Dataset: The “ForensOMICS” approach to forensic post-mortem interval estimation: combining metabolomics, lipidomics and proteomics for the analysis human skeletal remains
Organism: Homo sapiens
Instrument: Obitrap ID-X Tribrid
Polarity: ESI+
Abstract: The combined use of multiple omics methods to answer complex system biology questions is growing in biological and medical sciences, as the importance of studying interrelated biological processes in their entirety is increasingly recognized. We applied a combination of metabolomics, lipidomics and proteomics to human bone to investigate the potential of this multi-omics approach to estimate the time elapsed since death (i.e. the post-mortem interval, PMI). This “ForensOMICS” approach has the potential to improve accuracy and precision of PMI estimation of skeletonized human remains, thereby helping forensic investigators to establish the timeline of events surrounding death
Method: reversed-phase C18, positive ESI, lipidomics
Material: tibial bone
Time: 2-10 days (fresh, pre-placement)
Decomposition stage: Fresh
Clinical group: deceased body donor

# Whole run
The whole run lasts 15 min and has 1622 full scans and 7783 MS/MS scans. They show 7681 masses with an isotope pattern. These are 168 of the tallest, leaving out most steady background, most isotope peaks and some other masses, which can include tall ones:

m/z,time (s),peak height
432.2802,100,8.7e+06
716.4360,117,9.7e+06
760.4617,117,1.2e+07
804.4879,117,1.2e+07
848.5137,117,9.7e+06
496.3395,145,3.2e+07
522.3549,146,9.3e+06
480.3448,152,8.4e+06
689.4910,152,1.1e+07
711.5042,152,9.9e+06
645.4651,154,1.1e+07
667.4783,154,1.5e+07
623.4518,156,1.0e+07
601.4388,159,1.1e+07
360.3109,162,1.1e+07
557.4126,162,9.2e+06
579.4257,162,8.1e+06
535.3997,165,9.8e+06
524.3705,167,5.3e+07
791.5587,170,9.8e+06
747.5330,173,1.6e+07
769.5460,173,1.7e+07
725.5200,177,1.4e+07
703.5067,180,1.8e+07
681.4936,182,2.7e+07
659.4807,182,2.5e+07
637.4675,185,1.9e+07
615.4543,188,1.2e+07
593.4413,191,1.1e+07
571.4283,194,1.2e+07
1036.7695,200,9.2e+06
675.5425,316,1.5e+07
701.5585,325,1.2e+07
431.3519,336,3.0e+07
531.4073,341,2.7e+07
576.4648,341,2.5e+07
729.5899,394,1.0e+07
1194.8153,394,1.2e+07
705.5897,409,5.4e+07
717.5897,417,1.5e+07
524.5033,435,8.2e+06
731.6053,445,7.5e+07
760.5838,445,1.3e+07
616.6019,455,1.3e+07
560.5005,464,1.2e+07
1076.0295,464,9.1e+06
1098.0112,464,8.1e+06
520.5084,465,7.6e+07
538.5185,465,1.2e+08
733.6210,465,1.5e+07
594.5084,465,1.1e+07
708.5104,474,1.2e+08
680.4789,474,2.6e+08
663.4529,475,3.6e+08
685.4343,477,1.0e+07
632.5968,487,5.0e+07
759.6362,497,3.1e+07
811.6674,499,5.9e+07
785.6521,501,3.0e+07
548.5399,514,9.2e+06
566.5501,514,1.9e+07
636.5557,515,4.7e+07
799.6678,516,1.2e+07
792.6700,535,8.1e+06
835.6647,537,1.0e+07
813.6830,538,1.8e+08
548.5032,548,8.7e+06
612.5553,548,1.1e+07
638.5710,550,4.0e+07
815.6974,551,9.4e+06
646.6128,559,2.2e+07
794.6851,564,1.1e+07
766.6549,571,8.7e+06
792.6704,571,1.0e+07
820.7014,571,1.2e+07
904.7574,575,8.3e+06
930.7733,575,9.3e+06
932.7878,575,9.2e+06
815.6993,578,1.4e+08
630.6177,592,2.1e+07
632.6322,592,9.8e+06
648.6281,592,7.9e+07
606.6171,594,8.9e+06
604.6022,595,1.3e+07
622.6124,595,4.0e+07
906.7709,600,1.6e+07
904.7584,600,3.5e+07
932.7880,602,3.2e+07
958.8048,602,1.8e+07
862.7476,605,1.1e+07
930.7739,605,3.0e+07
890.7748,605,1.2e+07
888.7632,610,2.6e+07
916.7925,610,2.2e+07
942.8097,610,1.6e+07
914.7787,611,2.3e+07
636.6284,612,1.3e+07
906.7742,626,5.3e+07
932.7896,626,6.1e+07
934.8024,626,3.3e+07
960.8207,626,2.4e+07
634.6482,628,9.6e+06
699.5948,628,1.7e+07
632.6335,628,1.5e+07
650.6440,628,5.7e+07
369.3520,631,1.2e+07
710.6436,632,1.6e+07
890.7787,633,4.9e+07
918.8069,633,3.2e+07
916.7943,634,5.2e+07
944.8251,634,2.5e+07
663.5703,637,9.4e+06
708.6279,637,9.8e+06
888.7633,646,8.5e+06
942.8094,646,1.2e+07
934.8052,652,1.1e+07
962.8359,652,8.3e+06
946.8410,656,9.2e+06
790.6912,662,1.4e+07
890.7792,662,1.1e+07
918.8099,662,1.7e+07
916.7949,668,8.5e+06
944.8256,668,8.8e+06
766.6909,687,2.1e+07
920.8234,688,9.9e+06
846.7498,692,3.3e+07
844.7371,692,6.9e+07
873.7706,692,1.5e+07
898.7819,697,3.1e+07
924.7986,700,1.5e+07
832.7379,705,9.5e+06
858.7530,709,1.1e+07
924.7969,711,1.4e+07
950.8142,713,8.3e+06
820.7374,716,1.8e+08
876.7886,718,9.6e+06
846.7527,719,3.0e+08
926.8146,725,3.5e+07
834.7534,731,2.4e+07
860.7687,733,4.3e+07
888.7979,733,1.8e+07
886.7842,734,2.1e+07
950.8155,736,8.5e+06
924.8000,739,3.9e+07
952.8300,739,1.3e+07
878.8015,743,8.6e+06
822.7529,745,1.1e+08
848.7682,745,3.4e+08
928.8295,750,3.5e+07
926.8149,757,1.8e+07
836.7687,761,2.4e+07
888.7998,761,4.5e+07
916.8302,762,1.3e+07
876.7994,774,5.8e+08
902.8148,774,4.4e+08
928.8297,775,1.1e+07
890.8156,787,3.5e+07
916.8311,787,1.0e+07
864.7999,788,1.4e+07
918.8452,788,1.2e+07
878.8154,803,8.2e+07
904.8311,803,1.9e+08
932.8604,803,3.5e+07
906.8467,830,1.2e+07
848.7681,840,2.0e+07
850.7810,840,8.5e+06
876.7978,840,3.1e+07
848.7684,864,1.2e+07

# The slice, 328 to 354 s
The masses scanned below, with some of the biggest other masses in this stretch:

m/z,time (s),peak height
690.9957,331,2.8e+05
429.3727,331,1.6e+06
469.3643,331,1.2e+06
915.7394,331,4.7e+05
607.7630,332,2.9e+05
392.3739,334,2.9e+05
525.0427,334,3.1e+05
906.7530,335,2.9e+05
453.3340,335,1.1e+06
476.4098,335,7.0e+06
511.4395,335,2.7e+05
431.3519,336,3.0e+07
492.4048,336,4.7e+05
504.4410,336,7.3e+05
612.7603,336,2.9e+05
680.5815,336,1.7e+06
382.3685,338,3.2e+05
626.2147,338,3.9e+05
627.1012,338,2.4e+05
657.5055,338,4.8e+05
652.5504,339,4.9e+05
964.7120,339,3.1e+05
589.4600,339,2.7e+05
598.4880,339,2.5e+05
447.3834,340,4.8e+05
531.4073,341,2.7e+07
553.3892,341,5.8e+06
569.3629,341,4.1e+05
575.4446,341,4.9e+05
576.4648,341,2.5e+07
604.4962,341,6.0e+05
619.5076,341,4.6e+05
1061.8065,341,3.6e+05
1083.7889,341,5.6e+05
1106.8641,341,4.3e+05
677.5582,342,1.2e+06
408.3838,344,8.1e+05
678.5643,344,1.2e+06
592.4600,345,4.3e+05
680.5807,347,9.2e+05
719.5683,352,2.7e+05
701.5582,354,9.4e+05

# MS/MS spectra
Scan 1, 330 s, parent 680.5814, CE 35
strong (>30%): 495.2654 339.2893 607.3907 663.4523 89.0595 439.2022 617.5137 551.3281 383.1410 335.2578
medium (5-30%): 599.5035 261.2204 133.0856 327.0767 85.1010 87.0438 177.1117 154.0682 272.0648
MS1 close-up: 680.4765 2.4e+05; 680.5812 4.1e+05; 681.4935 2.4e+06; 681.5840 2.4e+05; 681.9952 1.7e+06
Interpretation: Ion formula probably C41H78NO6+. Some main peaks are unassigned, so the spectrum may be mixed. The spectrum may be mixed.

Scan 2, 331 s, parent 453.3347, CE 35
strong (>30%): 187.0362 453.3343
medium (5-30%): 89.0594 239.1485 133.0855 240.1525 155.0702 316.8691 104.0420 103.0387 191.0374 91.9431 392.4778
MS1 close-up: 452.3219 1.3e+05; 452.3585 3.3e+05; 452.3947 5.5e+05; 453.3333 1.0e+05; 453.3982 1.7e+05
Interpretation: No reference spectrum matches. Formula: undetermined. Fragments with one fitting formula: 155.0702 C8H11O3+, 103.0387 C4H7O3+, 89.0594 C4H9O2+. Possible markers: 89.0594 (polyethylene glycol unit). The spectrum may be mixed.

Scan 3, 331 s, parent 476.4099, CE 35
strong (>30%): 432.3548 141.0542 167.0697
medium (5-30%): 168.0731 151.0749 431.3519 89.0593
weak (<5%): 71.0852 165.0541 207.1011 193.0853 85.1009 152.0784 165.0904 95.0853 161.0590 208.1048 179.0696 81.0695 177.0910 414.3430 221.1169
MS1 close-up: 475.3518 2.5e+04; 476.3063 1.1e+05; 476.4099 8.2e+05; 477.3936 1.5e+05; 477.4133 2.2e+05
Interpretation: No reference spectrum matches. Formula: undetermined. Fragments with one fitting formula: 141.0542 C7H9O3+, 89.0593 C4H9O2+.

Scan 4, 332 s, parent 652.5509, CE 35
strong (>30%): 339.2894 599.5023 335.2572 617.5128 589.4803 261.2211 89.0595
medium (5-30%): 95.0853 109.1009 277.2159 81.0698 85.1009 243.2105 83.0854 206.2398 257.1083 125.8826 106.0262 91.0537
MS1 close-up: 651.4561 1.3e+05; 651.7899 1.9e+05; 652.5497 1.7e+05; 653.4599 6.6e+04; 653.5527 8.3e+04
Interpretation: Ion formula C39H74NO6+; adduct and structure open. Class: Glycerolipids.
Annotated peaks:
- 617.5128 C39H69O5+ (H2O + NH3 lost)
- 599.5023 C39H67O4+ (2 H2O + NH3 lost)
- 589.4803 C37H65O5+
- 339.2894 C21H39O3+
- 335.2572 C21H35O3+
- 277.2159 C18H29O2+
- 261.2211 C18H29O+
- 243.2105 C18H27+
- 109.1009 C8H13+
- 95.0853 C7H11+
- 91.0537 C7H7+
- 85.1009 C6H13+
- 83.0854 C6H11+
- 81.0698 C6H9+

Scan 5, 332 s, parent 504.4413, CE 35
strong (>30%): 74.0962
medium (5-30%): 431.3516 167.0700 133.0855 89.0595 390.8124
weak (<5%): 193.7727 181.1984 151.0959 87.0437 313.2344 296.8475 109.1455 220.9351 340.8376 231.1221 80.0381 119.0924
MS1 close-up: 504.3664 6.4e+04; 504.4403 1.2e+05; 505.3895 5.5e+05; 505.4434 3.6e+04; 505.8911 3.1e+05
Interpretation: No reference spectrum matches. Formula candidates: C32H58NO3+ 0.66. If C32H58NO3+: fragments: 431.3516 C28H47O3+, 167.0700 C9H11O3+, 87.0437 C4H7O2+, 74.0962 C4H12N+.

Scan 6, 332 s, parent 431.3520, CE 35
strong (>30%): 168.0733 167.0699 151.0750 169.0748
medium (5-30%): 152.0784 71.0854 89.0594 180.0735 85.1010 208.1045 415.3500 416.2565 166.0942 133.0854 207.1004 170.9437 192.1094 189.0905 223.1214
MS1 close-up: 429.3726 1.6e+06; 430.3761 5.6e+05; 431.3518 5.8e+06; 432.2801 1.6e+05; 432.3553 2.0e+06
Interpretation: Ion formula C28H47O3+; adduct and structure open. This scan alone may not settle the call. Some main peaks are unassigned, so the spectrum may be mixed.

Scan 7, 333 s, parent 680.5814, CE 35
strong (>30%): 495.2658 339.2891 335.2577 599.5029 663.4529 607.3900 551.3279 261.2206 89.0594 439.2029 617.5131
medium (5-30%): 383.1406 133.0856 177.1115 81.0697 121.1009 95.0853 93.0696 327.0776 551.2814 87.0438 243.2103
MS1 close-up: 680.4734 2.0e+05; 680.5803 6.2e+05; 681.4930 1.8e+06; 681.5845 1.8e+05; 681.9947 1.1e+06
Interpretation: Ion formula probably C41H78NO6+.
Annotated peaks:
- 617.5131 C39H69O5+
- 599.5029 C39H67O4+
- 339.2891 C21H39O3+
- 335.2577 C21H35O3+
- 261.2206 C18H29O+
- 243.2103 C18H27+
- 121.1009 C9H13+
- 95.0853 C7H11+
- 93.0696 C7H9+
- 87.0438 C4H7O2+
- 81.0697 C6H9+

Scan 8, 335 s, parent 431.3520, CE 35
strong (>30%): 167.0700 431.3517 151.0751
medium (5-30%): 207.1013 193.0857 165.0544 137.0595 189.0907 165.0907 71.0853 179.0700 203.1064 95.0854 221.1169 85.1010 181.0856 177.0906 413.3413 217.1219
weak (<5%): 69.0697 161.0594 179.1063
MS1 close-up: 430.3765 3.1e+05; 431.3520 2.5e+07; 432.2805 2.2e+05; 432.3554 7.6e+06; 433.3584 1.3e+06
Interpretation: Ion formula C28H47O3+; adduct and structure open. Class: Prenol lipids.
Annotated peaks:
- 431.3517 precursor
- 413.3413 C28H45O2+ (H2O lost)
- 221.1169 C13H17O3+
- 217.1219 C14H17O2+
- 207.1013 C12H15O3+
- 203.1064 C13H15O2+
- 193.0857 C11H13O3+
- 189.0907 C12H13O2+
- 181.0856 C10H13O3+
- 179.1063 C11H15O2+
- 179.0700 C10H11O3+
- 177.0906 C11H13O2+
- 167.0700 C9H11O3+
- 165.0907 C10H13O2+
- 165.0544 C9H9O3+
- 161.0594 C10H9O2+
- 151.0751 C9H11O2+
- 137.0595 C8H9O2+
- 95.0854 C7H11+
- 85.1010 C6H13+
- 71.0853 C5H11+
- 69.0697 C5H9+

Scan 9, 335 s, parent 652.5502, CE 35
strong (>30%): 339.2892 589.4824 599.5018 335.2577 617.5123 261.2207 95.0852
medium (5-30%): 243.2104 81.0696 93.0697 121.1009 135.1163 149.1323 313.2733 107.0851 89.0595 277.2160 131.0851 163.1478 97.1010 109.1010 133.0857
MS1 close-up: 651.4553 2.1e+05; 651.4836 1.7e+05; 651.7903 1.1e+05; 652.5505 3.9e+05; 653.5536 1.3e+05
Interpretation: Ion formula C39H74NO6+; adduct and structure open. Class: Glycerolipids.
Annotated peaks:
- 617.5123 C39H69O5+ (H2O + NH3 lost)
- 599.5018 C39H67O4+ (2 H2O + NH3 lost)
- 589.4824 C37H65O5+
- 339.2892 C21H39O3+
- 335.2577 C21H35O3+
- 313.2733 C19H37O3+
- 277.2160 C18H29O2+
- 261.2207 C18H29O+
- 243.2104 C18H27+
- 163.1478 C12H19+
- 149.1323 C11H17+
- 135.1163 C10H15+
- 131.0851 C10H11+
- 121.1009 C9H13+
- 109.1010 C8H13+
- 107.0851 C8H11+
- 97.1010 C7H13+
- 95.0852 C7H11+
- 93.0697 C7H9+
- 81.0696 C6H9+

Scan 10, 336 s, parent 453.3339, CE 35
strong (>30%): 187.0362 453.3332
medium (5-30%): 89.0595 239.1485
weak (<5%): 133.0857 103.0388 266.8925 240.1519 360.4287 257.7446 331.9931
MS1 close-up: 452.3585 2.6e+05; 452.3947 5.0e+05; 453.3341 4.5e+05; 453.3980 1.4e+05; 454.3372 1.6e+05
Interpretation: Likely formula C28H46O3 ([M+Na]+, ion C28H46NaO3+). Another ion of the same compound would help confirm this.
Annotated peaks:
- 453.3332 precursor
- 187.0362 C9H8NaO3+

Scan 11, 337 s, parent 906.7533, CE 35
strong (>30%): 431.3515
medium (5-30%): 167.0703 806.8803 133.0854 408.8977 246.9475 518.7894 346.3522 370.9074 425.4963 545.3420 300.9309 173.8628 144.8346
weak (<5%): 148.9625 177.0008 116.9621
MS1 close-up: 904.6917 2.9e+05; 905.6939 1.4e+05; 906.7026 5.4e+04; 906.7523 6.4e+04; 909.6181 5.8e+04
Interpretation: Ion formula probably C58H100NO6+.
Annotated peaks:
- 431.3515 C28H47O3+
- 167.0703 C9H11O3+

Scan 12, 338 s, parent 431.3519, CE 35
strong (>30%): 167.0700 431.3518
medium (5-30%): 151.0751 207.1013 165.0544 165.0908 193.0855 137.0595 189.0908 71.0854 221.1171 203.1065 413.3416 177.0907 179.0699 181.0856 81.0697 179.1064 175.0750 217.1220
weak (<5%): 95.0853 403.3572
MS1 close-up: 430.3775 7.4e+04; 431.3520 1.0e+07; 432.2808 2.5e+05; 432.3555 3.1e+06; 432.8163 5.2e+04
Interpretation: Elutes with scan 10, and the two masses fit one molecule, C28H46O3, as [M+Na]+ there and [M+H]+ here. So this ion is probably C28H47O3+.
Annotated peaks:
- 431.3518 precursor
- 413.3416 C28H45O2+ (H2O lost)
- 403.3572 C27H47O2+ (CO lost)
- 221.1171 C13H17O3+
- 217.1220 C14H17O2+
- 207.1013 C12H15O3+
- 203.1065 C13H15O2+
- 193.0855 C11H13O3+
- 189.0908 C12H13O2+
- 181.0856 C10H13O3+
- 179.1064 C11H15O2+
- 179.0699 C10H11O3+
- 177.0907 C11H13O2+
- 175.0750 C11H11O2+
- 167.0700 C9H11O3+
- 165.0908 C10H13O2+
- 165.0544 C9H9O3+
- 151.0751 C9H11O2+
- 137.0595 C8H9O2+
- 95.0853 C7H11+
- 81.0697 C6H9+
- 71.0854 C5H11+

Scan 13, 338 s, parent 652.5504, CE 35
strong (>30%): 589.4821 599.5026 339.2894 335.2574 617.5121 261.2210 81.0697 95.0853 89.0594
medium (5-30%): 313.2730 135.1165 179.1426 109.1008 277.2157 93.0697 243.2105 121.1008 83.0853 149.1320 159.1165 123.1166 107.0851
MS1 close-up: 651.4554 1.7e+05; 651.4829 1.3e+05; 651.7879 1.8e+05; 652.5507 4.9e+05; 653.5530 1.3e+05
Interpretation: Likely formula C39H70O6 ([M+NH4]+, ion C39H74NO6+). Class: Glycerolipids.
Annotated peaks:
- 617.5121 C39H69O5+ (H2O + NH3 lost)
- 599.5026 C39H67O4+ (2 H2O + NH3 lost)
- 589.4821 C37H65O5+
- 339.2894 C21H39O3+
- 335.2574 C21H35O3+
- 313.2730 C19H37O3+
- 277.2157 C18H29O2+
- 261.2210 C18H29O+
- 243.2105 C18H27+
- 179.1426 C12H19O+
- 159.1165 C12H15+
- 149.1320 C11H17+
- 135.1165 C10H15+
- 123.1166 C9H15+
- 121.1008 C9H13+
- 109.1008 C8H13+
- 107.0851 C8H11+
- 95.0853 C7H11+
- 93.0697 C7H9+
- 83.0853 C6H11+
- 81.0697 C6H9+

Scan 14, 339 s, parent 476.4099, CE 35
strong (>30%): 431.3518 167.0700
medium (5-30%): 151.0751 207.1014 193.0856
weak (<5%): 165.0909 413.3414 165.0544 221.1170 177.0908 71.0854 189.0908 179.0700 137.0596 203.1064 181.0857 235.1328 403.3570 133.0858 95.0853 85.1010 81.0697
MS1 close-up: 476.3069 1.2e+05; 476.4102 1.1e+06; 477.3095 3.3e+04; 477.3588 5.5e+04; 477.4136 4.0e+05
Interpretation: Ion formula probably C30H54NO3+. This spectrum alone may not be enough to confirm it.
Annotated peaks:
- 431.3518 C28H47O3+ (C2H7N lost)
- 413.3414 C28H45O2+
- 221.1170 C13H17O3+
- 207.1014 C12H15O3+
- 193.0856 C11H13O3+
- 177.0908 C11H13O2+
- 167.0700 C9H11O3+
- 165.0909 C10H13O2+
- 165.0544 C9H9O3+
- 151.0751 C9H11O2+

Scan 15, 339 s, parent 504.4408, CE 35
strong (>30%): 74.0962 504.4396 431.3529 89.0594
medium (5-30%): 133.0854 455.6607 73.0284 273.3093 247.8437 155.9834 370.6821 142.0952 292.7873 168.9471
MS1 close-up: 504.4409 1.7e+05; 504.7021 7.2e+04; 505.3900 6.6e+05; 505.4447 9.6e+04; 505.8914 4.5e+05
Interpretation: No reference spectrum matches. Formula: undetermined. Fragments with one fitting formula: 89.0594 C4H9O2+, 74.0962 C4H12N+, 73.0284 C3H5O2+. Possible markers: 89.0594 (polyethylene glycol unit). The spectrum may be mixed.

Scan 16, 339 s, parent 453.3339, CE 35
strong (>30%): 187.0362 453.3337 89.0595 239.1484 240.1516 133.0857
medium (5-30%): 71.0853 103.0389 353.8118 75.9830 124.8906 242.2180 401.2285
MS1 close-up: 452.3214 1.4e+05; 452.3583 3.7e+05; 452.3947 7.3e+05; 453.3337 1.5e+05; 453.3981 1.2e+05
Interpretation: Ion formula probably C28H46NaO3+. Another ion of the same compound would help confirm this. The spectrum may be mixed.
Annotated peaks:
- 453.3337 precursor
- 187.0362 C9H8NaO3+
- 103.0389 C4H7O3+
- 71.0853 C5H11+

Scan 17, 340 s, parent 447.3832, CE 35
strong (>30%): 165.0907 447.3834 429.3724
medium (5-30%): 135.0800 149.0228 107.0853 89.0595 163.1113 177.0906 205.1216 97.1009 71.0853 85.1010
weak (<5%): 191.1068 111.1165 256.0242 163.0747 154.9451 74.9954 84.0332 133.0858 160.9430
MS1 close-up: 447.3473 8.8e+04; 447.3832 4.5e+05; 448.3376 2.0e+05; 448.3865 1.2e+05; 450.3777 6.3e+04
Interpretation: Ion formula C29H51O3+; adduct and structure open. Class: Prenol lipids.
Annotated peaks:
- 447.3834 precursor
- 429.3724 C29H49O2+ (H2O lost)
- 205.1216 C13H17O2+
- 191.1068 C12H15O2+
- 177.0906 C11H13O2+
- 165.0907 C10H13O2+
- 163.1113 C11H15O+
- 135.0800 C9H11O+
- 111.1165 C8H15+
- 107.0853 C8H11+
- 97.1009 C7H13+
- 85.1010 C6H13+
- 71.0853 C5H11+

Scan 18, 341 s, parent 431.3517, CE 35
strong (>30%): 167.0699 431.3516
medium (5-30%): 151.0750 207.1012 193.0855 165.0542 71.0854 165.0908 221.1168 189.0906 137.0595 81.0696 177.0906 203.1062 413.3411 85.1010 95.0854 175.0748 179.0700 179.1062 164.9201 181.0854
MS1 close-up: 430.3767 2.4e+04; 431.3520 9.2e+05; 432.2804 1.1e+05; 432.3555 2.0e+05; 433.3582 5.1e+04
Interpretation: Comes out with scan 10, and the two masses fit one molecule, C28H46O3, as [M+Na]+ there and [M+H]+ here. That would make the ion C28H47O3+.
Annotated peaks:
- 431.3516 precursor
- 413.3411 C28H45O2+ (H2O lost)
- 221.1168 C13H17O3+
- 207.1012 C12H15O3+
- 203.1062 C13H15O2+
- 193.0855 C11H13O3+
- 189.0906 C12H13O2+
- 181.0854 C10H13O3+
- 179.1062 C11H15O2+
- 179.0700 C10H11O3+
- 177.0906 C11H13O2+
- 175.0748 C11H11O2+
- 167.0699 C9H11O3+
- 165.0908 C10H13O2+
- 165.0542 C9H9O3+
- 151.0750 C9H11O2+
- 137.0595 C8H9O2+
- 95.0854 C7H11+
- 85.1010 C6H13+
- 81.0696 C6H9+
- 71.0854 C5H11+

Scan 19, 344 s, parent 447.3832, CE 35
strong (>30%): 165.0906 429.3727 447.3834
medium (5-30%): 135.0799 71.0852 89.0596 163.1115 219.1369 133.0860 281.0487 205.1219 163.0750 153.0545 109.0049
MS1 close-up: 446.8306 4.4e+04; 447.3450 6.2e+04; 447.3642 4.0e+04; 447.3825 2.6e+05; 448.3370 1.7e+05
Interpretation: Ion formula C29H51O3+; adduct and structure open. Class: Prenol lipids.
Annotated peaks:
- 447.3834 precursor
- 429.3727 C29H49O2+ (H2O lost)
- 219.1369 C14H19O2+
- 205.1219 C13H17O2+
- 165.0906 C10H13O2+
- 163.1115 C11H15O+
- 163.0750 C10H11O2+
- 153.0545 C8H9O3+
- 135.0799 C9H11O+
- 71.0852 C5H11+

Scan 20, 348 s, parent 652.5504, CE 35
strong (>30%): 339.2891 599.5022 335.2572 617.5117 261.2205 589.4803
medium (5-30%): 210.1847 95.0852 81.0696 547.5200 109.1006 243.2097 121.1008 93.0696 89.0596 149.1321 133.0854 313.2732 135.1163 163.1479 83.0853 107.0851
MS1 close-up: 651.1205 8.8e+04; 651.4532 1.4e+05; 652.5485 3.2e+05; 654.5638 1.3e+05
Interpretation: Ion formula C39H74NO6+; adduct and structure open. Class: Glycerolipids.
Annotated peaks:
- 617.5117 C39H69O5+ (H2O + NH3 lost)
- 599.5022 C39H67O4+ (2 H2O + NH3 lost)
- 589.4803 C37H65O5+
- 339.2891 C21H39O3+
- 335.2572 C21H35O3+
- 313.2732 C19H37O3+
- 261.2205 C18H29O+
- 243.2097 C18H27+
- 210.1847 C13H24NO+
- 163.1479 C12H19+
- 149.1321 C11H17+
- 135.1163 C10H15+
- 121.1008 C9H13+
- 109.1006 C8H13+
- 107.0851 C8H11+
- 95.0852 C7H11+
- 93.0696 C7H9+
- 83.0853 C6H11+
- 81.0696 C6H9+

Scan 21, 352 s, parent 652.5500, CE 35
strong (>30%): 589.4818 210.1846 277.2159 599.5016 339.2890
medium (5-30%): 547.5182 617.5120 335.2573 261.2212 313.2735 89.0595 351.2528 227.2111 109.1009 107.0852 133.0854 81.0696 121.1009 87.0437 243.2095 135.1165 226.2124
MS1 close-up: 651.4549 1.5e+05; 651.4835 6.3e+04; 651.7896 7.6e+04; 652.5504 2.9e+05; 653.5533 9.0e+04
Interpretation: Ion formula C39H74NO6+; adduct and structure open. Class: Glycerolipids.
Annotated peaks:
- 617.5120 C39H69O5+ (H2O + NH3 lost)
- 599.5016 C39H67O4+ (2 H2O + NH3 lost)
- 589.4818 C37H65O5+
- 351.2528 C21H35O4+
- 339.2890 C21H39O3+
- 335.2573 C21H35O3+
- 313.2735 C19H37O3+
- 277.2159 C18H29O2+
- 261.2212 C18H29O+
- 243.2095 C18H27+
- 210.1846 C13H24NO+
- 135.1165 C10H15+
- 121.1009 C9H13+
- 109.1009 C8H13+
- 107.0852 C8H11+
- 87.0437 C4H7O2+
- 81.0696 C6H9+

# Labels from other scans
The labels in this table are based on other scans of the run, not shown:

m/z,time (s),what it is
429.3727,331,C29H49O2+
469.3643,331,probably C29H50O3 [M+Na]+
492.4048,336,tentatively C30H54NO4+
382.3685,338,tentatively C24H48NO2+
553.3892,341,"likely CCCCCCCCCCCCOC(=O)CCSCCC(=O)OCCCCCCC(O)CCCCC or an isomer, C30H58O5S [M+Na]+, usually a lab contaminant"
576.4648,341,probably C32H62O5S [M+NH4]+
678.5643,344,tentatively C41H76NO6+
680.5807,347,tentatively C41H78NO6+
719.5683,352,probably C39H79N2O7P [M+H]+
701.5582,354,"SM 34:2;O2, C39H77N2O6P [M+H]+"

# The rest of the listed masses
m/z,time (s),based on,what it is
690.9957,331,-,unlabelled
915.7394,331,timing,probably [2M+Na]+ of the molecule that gives 469.3643 (C29H50O3)
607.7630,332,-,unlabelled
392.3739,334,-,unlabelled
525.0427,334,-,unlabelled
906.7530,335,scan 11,tentatively C58H100NO6+
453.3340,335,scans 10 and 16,probably C28H46O3 [M+Na]+
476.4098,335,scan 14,tentatively C30H54NO3+
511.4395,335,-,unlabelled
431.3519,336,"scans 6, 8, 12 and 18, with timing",probably [M+H]+ of the molecule that gives 453.3340 (C28H46O3)
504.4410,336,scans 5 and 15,unlabelled
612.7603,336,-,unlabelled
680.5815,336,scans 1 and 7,tentatively C41H78NO6+ (the spectrum may be mixed)
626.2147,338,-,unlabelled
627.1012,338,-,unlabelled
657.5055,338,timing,probably [M+Na]+ of the molecule that gives 652.5504 (C39H70O6)
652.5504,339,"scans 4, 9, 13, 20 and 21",probably C39H70O6 [M+NH4]+
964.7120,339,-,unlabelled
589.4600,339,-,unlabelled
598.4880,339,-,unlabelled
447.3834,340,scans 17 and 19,C29H51O3+
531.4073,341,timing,"probably [M+H]+ of the molecule that gives 553.3892 (likely CCCCCCCCCCCCOC(=O)CCSCCC(=O)OCCCCCCC(O)CCCCC or an isomer), usually a lab contaminant"
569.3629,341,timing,"probably [M+K]+ of the molecule that gives 553.3892 (likely CCCCCCCCCCCCOC(=O)CCSCCC(=O)OCCCCCCC(O)CCCCC or an isomer), usually a lab contaminant"
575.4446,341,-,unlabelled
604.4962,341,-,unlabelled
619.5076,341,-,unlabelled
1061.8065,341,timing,"probably [2M+H]+ of the molecule that gives 553.3892 (likely CCCCCCCCCCCCOC(=O)CCSCCC(=O)OCCCCCCC(O)CCCCC or an isomer), usually a lab contaminant"
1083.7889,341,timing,"probably [2M+Na]+ of the molecule that gives 553.3892 (likely CCCCCCCCCCCCOC(=O)CCSCCC(=O)OCCCCCCC(O)CCCCC or an isomer), usually a lab contaminant"
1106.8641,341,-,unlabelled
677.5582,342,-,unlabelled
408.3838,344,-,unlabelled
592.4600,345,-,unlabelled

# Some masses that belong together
- At 331 s, 2 masses probably come from one molecule, C29H50O3: 469.3643 [M+Na]+ and 915.7394 [2M+Na]+.
- At 335 s, 2 masses probably come from one molecule, C28H46O3: 453.3340 [M+Na]+ and 431.3519 [M+H]+.
- At 339 s, 2 masses probably come from one molecule, C39H70O6: 652.5504 [M+NH4]+ and 657.5055 [M+Na]+.
- At 341 s, 5 masses probably come from one molecule, likely CCCCCCCCCCCCOC(=O)CCSCCC(=O)OCCCCCCC(O)CCCCC or an isomer (C30H58O5S), usually a lab contaminant: 553.3892 [M+Na]+, 531.4073 [M+H]+, 569.3629 [M+K]+, 1061.8065 [2M+H]+ and 1083.7889 [2M+Na]+.